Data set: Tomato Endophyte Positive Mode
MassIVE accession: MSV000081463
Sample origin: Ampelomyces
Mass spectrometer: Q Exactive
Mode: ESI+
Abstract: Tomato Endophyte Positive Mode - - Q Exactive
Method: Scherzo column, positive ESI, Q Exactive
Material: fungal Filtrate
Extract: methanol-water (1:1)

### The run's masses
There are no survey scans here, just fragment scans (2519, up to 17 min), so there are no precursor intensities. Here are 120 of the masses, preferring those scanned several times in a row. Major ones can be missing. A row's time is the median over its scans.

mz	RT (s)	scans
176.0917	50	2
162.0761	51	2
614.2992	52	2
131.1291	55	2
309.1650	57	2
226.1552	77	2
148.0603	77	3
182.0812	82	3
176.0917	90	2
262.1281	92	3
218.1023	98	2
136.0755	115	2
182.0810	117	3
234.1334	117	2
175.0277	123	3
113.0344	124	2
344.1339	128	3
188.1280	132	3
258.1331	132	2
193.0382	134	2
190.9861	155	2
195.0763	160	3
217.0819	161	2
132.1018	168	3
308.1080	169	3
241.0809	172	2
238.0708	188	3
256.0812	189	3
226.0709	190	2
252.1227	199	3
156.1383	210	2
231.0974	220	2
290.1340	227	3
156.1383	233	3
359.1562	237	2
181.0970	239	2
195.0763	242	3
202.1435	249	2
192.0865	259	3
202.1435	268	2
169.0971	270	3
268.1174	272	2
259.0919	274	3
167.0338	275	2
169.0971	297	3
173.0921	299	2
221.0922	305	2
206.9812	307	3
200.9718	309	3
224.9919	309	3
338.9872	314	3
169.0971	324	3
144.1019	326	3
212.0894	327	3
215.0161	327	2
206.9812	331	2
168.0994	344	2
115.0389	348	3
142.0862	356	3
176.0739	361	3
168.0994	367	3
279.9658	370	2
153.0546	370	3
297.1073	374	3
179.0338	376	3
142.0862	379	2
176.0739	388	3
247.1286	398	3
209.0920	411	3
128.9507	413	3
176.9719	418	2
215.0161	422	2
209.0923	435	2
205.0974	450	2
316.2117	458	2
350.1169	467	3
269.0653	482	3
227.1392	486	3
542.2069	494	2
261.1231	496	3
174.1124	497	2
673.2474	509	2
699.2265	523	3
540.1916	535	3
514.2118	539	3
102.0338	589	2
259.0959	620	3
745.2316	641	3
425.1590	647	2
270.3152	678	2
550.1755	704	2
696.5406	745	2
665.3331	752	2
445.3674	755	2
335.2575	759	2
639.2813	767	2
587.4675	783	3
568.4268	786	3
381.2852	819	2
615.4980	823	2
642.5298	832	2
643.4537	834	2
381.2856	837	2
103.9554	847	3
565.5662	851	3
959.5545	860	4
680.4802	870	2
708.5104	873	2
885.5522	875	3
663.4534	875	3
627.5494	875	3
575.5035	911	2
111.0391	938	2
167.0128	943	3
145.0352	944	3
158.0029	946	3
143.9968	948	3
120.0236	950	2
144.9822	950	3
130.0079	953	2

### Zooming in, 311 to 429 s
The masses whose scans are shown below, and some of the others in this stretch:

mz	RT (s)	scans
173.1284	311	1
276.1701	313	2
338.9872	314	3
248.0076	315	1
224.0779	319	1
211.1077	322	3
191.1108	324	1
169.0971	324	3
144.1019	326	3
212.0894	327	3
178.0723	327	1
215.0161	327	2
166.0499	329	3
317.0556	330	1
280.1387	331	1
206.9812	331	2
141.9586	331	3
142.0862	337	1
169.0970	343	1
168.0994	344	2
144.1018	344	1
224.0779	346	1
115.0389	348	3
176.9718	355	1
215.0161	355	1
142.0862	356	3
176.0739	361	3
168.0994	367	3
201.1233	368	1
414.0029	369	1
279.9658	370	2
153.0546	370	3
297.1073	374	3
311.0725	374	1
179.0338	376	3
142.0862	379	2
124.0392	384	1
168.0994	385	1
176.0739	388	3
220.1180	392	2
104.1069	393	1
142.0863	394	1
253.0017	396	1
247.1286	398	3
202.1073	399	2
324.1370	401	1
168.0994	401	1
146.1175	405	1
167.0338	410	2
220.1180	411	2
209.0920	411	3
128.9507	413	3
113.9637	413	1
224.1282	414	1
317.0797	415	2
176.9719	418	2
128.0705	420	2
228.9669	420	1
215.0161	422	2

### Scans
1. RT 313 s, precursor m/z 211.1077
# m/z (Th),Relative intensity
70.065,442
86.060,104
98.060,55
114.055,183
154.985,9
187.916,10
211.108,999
Tentatively Cyclic-Pro-hyp, O=C1C2CC(O)CN2C(=O)C2CCCN12 or a related isomer (C10H14N2O3, [M+H]+). Estimated probability 0.54. Likely class: Carboxylic acids and derivatives.
Fragment ions:
- 211.108 C10H15N2O3+ precursor
- 114.055 C5H8NO2+ (C5H7NO lost)
- 98.060 C5H8NO+
- 86.060 C4H8NO+
- 70.065 C4H8N+

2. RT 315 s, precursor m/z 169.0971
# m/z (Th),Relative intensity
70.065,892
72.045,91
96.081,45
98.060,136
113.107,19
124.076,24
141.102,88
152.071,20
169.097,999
[M+H]+ of C8H12N2O2, probably Cyclo(-Ala-Pro), CC1N=C(O)C2CCCN2C1=O. Estimated probability 0.71. Likely class: Carboxylic acids and derivatives.
Possible structures for C8H12N2O2 [M+H]+ (probability):
- 71% Cyclo(-Ala-Pro), CC1N=C(O)C2CCCN2C1=O
- 29% none of these
Fragment ions:
- 169.097 C8H13N2O2+ precursor
- 141.102 C7H13N2O+ (CO lost)
- 98.060 C5H8NO+ (C3H5NO lost)
- 96.081 C6H10N+ (C2H3NO2 lost)
- 72.045 C3H6NO+ (C5H7NO lost)
- 70.065 C4H8N+ pyrrolinium (proline/pyrrolidine immonium)

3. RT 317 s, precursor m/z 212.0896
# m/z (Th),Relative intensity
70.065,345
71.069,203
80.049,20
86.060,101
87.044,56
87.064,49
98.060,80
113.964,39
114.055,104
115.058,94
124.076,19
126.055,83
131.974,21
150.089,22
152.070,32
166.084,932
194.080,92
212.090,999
C8H15NNaO4+; most likely C8H15NO4 as [M+Na]+. No structure assigned. Estimated probability 0.80.
Fragment ions:
- 212.090 C8H15NNaO4+ precursor
- 166.084 C7H13NNaO2+ (CH2O2 lost)
- 126.055 C6H8NO2+
- 114.055 C5H8NO2+ (C3H7NaO2 lost)
- 98.060 C5H8NO+
- 87.044 C4H7O2+
- 86.060 C4H8NO+
- 70.065 C4H8N+

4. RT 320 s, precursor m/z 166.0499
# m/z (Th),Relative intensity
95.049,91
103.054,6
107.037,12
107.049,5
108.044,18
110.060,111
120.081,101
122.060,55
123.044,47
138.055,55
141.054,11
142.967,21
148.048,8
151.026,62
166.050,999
C8H8NO3+; most likely C8H7NO3 as [M+H]+. No structure assigned. Estimated probability 0.88.
Possible structures for C8H7NO3 [M+H]+ (probability):
- 46% Coixol, COc1ccc2nc(O)oc2c1
- 11% 5-methoxy-3H-1,3-benzoxazol-2-one, COc1ccc2oc(=O)[nH]c2c1
- 43% none of these
Fragment ions:
- 166.050 C8H8NO3+ precursor
- 151.026 C7H5NO3+•
- 138.055 C7H8NO2+ (CO lost)
- 123.044 C7H7O2+ (HNCO lost)
- 122.060 C7H8NO+ (CO2 lost)
- 110.060 C6H8NO+ (C2O2 lost)
- 108.044 C6H6NO+ (C2H2O2 lost)
- 107.049 C7H7O+ (CHNO2 lost)
- 107.037 C6H5NO+•
- 95.049 C6H7O+ (C2HNO2 lost)

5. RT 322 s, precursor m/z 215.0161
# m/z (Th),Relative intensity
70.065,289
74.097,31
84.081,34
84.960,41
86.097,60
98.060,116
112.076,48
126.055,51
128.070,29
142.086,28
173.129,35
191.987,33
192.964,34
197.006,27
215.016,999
Unknown.

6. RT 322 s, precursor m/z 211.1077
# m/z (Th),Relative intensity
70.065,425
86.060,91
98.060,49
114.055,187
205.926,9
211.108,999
Tentatively Cyclic-Pro-hyp, O=C1C2CC(O)CN2C(=O)C2CCCN12 or a related isomer (C10H14N2O3, [M+H]+). Estimated probability 0.59. Likely class: Carboxylic acids and derivatives.
Fragment ions:
- 211.108 C10H15N2O3+ precursor
- 114.055 C5H8NO2+ (C5H7NO lost)
- 98.060 C5H8NO+
- 86.060 C4H8NO+
- 70.065 C4H8N+

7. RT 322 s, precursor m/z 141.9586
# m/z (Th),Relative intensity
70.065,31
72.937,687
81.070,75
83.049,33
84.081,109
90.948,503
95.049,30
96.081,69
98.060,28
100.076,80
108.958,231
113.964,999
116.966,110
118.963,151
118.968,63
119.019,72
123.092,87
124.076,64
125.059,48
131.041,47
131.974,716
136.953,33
Reads as inorganic or metal-containing ion. Estimated probability 0.80.

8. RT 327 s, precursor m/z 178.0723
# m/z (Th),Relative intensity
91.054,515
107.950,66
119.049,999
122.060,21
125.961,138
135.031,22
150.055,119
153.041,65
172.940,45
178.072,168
Tentative composition C7H8N5O+. May be an in-source fragment.

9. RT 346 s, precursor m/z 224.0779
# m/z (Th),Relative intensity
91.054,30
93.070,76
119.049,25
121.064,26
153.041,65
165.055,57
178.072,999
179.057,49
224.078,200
C8H10N5O3+; most likely C8H9N5O3 as [M+H]+. No structure assigned. Estimated probability 0.99.
Possible structures for C8H9N5O3 [M+H]+ (probability):
- 49% 2-[(6-oxo-1,7-dihydropurin-2-yl)amino]propanoic acid, CC(Nc1nc2nc[nH]c2c(=O)[nH]1)C(=O)O
- 8% N2-Carboxyethyl-guanine, O=C(O)CCNc1nc2nc[nH]c2c(=O)[nH]1
- 43% none of these
Fragment ions:
- 224.078 C8H10N5O3+ precursor
- 179.057 C7H7N4O2+ (CH3NO lost)
- 178.072 C7H8N5O+ (CH2O2 lost)
- 153.041 C5H5N4O2+ (C3H5NO lost)

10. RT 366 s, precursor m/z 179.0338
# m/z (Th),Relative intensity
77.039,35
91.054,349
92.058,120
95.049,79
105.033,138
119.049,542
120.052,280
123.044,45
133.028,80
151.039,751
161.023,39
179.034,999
Composition C9H7O4+; not identified further. Estimated probability 1.00.
Fragment ions:
- 179.034 C9H7O4+ precursor
- 161.023 C9H5O3+ (H2O lost)
- 151.039 C8H7O3+ (CO lost)
- 133.028 C8H5O2+ (CH2O2 lost)
- 123.044 C7H7O2+ (C2O2 lost)
- 105.033 C7H5O+ (C2H2O3 lost)
- 95.049 C6H7O+ (C3O3 lost)
- 91.054 C7H7+ (C2O4 lost)
- 77.039 C6H5+

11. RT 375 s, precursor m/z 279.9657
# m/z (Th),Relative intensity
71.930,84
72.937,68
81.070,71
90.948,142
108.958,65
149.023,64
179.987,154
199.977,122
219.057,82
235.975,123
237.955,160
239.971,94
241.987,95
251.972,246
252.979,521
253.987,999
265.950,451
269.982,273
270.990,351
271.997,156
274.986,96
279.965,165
Reads as inorganic or metal-containing ion. Estimated probability 0.80.

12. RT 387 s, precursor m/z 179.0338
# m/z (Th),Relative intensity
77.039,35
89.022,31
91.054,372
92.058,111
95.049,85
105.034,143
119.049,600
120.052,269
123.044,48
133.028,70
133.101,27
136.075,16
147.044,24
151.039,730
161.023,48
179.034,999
Composition C9H7O4+; not identified further. Estimated probability 1.00.
Fragment ions:
- 179.034 C9H7O4+ precursor
- 161.023 C9H5O3+ (H2O lost)
- 151.039 C8H7O3+ (CO lost)
- 133.028 C8H5O2+ (CH2O2 lost)
- 123.044 C7H7O2+ (C2O2 lost)
- 105.034 C7H5O+ (C2H2O3 lost)
- 95.049 C6H7O+ (C3O3 lost)
- 91.054 C7H7+ (C2O4 lost)
- 77.039 C6H5+

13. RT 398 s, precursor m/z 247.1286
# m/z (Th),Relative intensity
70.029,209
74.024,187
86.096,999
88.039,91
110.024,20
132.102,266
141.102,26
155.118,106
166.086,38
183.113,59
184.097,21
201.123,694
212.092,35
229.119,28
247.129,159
C10H19N2O5+; most likely C10H18N2O5 as [M+H]+. No structure assigned. Estimated probability 0.99.
Possible structures for C10H18N2O5 [M+H]+ (probability):
- 43% beta-Aspartylleucine, CC(C)CC(NC(=O)CC(N)C(=O)O)C(=O)O
- 3% Asp-Ile, CCC(C)C(NC(=O)C(N)CC(=O)O)C(=O)O
- 54% none of these
Fragment ions:
- 247.129 C10H19N2O5+ precursor
- 201.123 C9H17N2O3+ (CH2O2 lost)
- 183.113 C9H15N2O2+ (CH2O2 + H2O lost)
- 155.118 C8H15N2O+ (C2H4O4 lost)
- 132.102 C6H14NO2+
- 88.039 C3H6NO2+
- 86.096 C5H12N+
- 74.024 C2H4NO2+
- 70.029 C3H4NO+

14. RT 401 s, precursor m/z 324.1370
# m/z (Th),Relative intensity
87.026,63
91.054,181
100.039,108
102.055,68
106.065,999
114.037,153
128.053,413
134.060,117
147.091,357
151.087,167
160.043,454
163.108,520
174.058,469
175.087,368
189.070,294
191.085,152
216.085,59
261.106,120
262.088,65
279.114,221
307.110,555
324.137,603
C15H22N3O3S+; most likely C15H21N3O3S as [M+H]+. No structure assigned. Estimated probability 0.97.
Possible structures for C15H21N3O3S [M+H]+ (probability):
- 53% CC1(C)SC(CNC(=O)C(N)c2ccccc2)NC1C(=O)O
- 47% none of these
Fragment ions:
- 324.137 C15H22N3O3S+ precursor
- 261.106 C14H17N2OS+ (CH5NO2 lost)
- 216.085 C13H14NS+
- 191.085 C7H15N2O2S+
- 189.070 C7H13N2O2S+
- 175.087 C10H11N2O+
- 174.058 C7H12NO2S+
- 163.108 C6H15N2O3+
- 160.043 C6H10NO2S+
- 151.087 C8H11N2O+
- 147.091 C9H11N2+
- 134.060 C8H8NO+
- 128.053 C6H10NS+
- 114.037 C5H8NS+
- 106.065 C7H8N+
- 102.055 C4H8NO2+
- 100.039 C4H6NO2+
- 91.054 C7H7+
- 87.026 C4H7S+

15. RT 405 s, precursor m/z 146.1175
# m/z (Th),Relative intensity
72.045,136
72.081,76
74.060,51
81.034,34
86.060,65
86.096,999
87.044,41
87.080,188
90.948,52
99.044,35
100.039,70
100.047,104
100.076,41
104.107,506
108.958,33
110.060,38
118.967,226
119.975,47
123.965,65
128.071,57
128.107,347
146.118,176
Composition C7H16NO2+; not identified further. Estimated probability 1.00.
Fragment ions:
- 146.118 C7H16NO2+ precursor
- 128.107 C7H14NO+ (H2O lost)
- 104.107 C5H14NO+ (C2H2O lost)
- 100.076 C5H10NO+ (C2H6O lost)
- 87.080 C5H11O+ (C2H5NO lost)
- 87.044 C4H7O2+ (C3H9N lost)
- 86.096 C5H12N+ (C2H4O2 lost)
- 86.060 C4H8NO+ (C3H8O lost)
- 74.060 C3H8NO+ (C4H8O lost)
- 72.081 C4H10N+ (C3H6O2 lost)
- 72.045 C3H6NO+ (C4H10O lost)

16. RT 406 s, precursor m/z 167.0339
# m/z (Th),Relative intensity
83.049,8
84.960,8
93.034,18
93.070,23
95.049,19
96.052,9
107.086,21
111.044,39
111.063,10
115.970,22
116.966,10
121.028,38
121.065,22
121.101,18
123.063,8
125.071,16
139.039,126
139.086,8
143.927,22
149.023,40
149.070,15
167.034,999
Composition C8H7O4+; not identified further. Estimated probability 1.00.
Fragment ions:
- 167.034 C8H7O4+ precursor
- 149.023 C8H5O3+ (H2O lost)
- 139.039 C7H7O3+ (CO lost)
- 121.028 C7H5O2+ (CH2O2 lost)
- 111.044 C6H7O2+ (C2O2 lost)
- 95.049 C6H7O+ (C2O3 lost)
- 93.034 C6H5O+ (C2H2O3 lost)
- 83.049 C5H7O+ (C3O3 lost)

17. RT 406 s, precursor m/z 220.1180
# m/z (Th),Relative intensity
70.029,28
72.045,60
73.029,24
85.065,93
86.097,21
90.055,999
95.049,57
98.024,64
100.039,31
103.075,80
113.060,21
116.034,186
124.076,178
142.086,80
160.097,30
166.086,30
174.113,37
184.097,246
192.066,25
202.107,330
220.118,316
Level 2: pantothenic acid | C9H17NO5 | [M+H]+ | CC(C)(CO)C(O)C(=O)NCCC(=O)O.
Fragment ions:
- 220.118 C9H18NO5+ precursor
- 202.107 C9H16NO4+ (H2O lost)
- 184.097 C9H14NO3+ (2 H2O lost)
- 174.113 C8H16NO3+ (CH2O2 lost)
- 166.086 C9H12NO2+ (3 H2O lost)
- 160.097 C7H14NO3+ (C2H4O2 lost)
- 142.086 C7H12NO2+ (C2H6O3 lost)
- 124.076 C7H10NO+
- 116.034 C4H6NO3+
- 113.060 C6H9O2+
- 103.075 C5H11O2+
- 100.039 C4H6NO2+
- 98.024 C4H4NO2+
- 95.049 C6H7O+
- 90.055 C3H8NO2+
- 86.097 C5H12N+
- 85.065 C5H9O+
- 73.029 C3H5O2+
- 72.045 C3H6NO+
- 70.029 C3H4NO+

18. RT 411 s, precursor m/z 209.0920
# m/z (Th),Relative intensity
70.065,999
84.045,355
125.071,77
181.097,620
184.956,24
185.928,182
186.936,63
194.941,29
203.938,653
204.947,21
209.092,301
Composition C10H13N2O3+; not identified further. Estimated probability 0.99. Likely class: Carboxylic acids and derivatives.
Possible structures (probability):
- 50% Cyclo(Pro-Glu), O=C(O)CCC1NC(=O)C2CCCN2C1=O as [M+H-H2O]+
- 8% 1,7-diazatricyclo[7.3.0.03,7]dodecane-2,6,8-trione, O=C1C2CCC(=O)N2C(=O)C2CCCN12 as [M+H]+
- 42% none of these
Fragment ions:
- 209.092 C10H13N2O3+ precursor
- 181.097 C9H13N2O2+ (CO lost)
- 125.071 C6H9N2O+ (C4H4O2 lost)
- 84.045 C4H6NO+
- 70.065 C4H8N+

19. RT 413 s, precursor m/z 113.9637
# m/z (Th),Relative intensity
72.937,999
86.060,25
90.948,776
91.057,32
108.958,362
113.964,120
Likely iron adduct ion: FeC2H4NO+. Estimated probability 0.97.

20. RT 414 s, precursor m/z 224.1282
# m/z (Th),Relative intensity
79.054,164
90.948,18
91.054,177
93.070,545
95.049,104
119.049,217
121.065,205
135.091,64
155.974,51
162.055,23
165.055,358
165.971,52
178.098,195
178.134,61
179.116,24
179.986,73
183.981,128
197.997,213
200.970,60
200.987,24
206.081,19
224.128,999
Composition C12H18NO3+; not identified further. Estimated probability 1.00.
Fragment ions:
- 224.128 C12H18NO3+ precursor
- 165.055 C9H9O3+ (C3H9N lost)
- 162.055 C9H8NO2+
- 121.065 C8H9O+
- 119.049 C8H7O+
- 95.049 C6H7O+
- 93.070 C7H9+
- 91.054 C7H7+
- 79.054 C6H7+

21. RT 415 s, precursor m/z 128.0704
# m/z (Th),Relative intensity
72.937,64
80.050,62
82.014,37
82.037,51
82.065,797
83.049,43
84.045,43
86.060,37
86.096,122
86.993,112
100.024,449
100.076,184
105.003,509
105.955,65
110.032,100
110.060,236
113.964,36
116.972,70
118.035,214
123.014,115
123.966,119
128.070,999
Composition C6H10NO2+; not identified further. May be an in-source fragment.

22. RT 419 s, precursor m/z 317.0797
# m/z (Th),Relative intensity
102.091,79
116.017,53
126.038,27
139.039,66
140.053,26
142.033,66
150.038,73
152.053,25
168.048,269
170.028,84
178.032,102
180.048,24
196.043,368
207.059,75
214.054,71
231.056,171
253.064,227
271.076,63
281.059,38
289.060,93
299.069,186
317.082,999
Tentative composition C12H17N2O6S+. Estimated probability 0.87. Likely class: Carboxylic acids and derivatives.
Fragment ions:
- 317.082 C12H17N2O6S+ precursor
- 299.069 C12H15N2O5S+ (H2O lost)
- 281.059 C12H13N2O4S+ (2 H2O lost)
- 253.064 C11H13N2O3S+ (CH2O2 + H2O lost)
- 231.056 C9H13NO4S+•
- 214.054 C9H12NO3S+
- 207.059 C10H11N2OS+
- 196.043 C9H10NO2S+
- 180.048 C9H10NOS+
- 178.032 C9H8NOS+
- 170.028 C7H8NO2S+
- 168.048 C8H10NOS+
- 152.053 C8H10NS+
- 150.038 C8H8NS+
- 142.033 C6H8NOS+
- 140.053 C7H10NS+
- 139.039 C7H7O3+
- 126.038 C6H8NS+
- 116.017 C4H6NOS+
- 102.091 C5H12NO+

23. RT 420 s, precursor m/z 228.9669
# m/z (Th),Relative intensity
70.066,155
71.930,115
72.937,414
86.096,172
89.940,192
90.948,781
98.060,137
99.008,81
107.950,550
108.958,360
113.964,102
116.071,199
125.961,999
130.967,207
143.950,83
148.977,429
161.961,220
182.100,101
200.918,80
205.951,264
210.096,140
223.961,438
Reads as inorganic or metal-containing ion. Estimated probability 0.80.

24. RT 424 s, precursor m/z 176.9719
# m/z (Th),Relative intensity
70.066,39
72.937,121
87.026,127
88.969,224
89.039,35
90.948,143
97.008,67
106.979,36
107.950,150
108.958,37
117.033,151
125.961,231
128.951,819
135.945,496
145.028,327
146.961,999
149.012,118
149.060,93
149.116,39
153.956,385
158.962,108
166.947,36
Likely iron adduct ion: FeC4H6N2ONa+. Estimated probability 0.93.

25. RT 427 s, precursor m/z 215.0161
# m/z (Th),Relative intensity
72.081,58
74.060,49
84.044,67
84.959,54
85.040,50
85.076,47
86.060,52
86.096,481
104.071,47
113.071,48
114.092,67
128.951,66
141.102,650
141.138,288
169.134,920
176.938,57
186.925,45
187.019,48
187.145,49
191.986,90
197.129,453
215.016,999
Unknown.

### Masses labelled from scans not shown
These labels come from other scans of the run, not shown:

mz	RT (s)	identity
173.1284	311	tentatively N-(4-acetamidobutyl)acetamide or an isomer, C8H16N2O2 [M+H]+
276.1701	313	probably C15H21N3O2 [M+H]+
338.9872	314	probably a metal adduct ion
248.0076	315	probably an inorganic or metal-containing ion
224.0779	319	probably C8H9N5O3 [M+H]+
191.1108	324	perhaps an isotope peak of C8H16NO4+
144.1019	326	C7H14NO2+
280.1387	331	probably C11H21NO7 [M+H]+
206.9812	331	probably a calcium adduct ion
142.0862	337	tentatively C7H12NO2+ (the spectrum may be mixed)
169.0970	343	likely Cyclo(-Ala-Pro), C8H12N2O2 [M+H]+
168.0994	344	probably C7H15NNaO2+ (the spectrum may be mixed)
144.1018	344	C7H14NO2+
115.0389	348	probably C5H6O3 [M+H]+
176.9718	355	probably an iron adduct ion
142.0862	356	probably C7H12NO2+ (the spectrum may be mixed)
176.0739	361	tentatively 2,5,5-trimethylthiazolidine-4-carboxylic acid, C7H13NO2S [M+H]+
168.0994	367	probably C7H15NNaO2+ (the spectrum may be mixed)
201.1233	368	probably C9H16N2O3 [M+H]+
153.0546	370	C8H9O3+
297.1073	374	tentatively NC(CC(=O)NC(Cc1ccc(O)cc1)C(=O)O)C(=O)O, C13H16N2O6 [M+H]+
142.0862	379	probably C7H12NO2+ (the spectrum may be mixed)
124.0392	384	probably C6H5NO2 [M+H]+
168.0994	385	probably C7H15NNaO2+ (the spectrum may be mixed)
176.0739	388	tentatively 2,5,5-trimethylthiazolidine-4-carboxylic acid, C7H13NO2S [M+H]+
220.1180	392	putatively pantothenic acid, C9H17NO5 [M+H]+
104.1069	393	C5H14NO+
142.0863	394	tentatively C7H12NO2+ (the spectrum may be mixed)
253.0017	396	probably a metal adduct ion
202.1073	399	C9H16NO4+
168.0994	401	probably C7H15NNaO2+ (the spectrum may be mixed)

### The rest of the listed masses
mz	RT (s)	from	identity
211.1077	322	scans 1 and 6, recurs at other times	tentatively Cyclic-Pro-hyp or an isomer, C10H14N2O3 [M+H]+ (perhaps background, or a peak's tail)
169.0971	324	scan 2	likely Cyclo(-Ala-Pro), C8H12N2O2 [M+H]+
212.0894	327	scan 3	probably C8H15NO4 [M+Na]+
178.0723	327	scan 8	tentatively C7H8N5O+
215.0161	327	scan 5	no label
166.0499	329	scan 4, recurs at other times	probably C8H7NO3 [M+H]+ (perhaps background, or a peak's tail)
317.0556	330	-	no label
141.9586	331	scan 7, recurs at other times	probably an inorganic or metal-containing ion (perhaps background, or a peak's tail)
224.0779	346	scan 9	probably C8H9N5O3 [M+H]+
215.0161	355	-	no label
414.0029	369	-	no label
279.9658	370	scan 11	probably an inorganic or metal-containing ion
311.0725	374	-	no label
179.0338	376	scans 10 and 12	C9H7O4+
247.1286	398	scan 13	probably C10H18N2O5 [M+H]+
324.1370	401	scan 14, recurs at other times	probably C15H21N3O3S [M+H]+ (perhaps background, or a peak's tail)
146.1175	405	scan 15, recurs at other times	C7H16NO2+ (perhaps background, or a peak's tail)
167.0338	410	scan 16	C8H7O4+
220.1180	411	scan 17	putatively pantothenic acid, C9H17NO5 [M+H]+
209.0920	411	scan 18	C10H13N2O3+
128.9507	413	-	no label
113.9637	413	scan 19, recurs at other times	probably an iron adduct ion (perhaps background, or a peak's tail)
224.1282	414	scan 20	C12H18NO3+
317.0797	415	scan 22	tentatively C12H17N2O6S+
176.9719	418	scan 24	probably an iron adduct ion
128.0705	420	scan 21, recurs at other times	probably C6H10NO2+ (perhaps background, or a peak's tail)
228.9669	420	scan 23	probably an inorganic or metal-containing ion
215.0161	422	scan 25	no label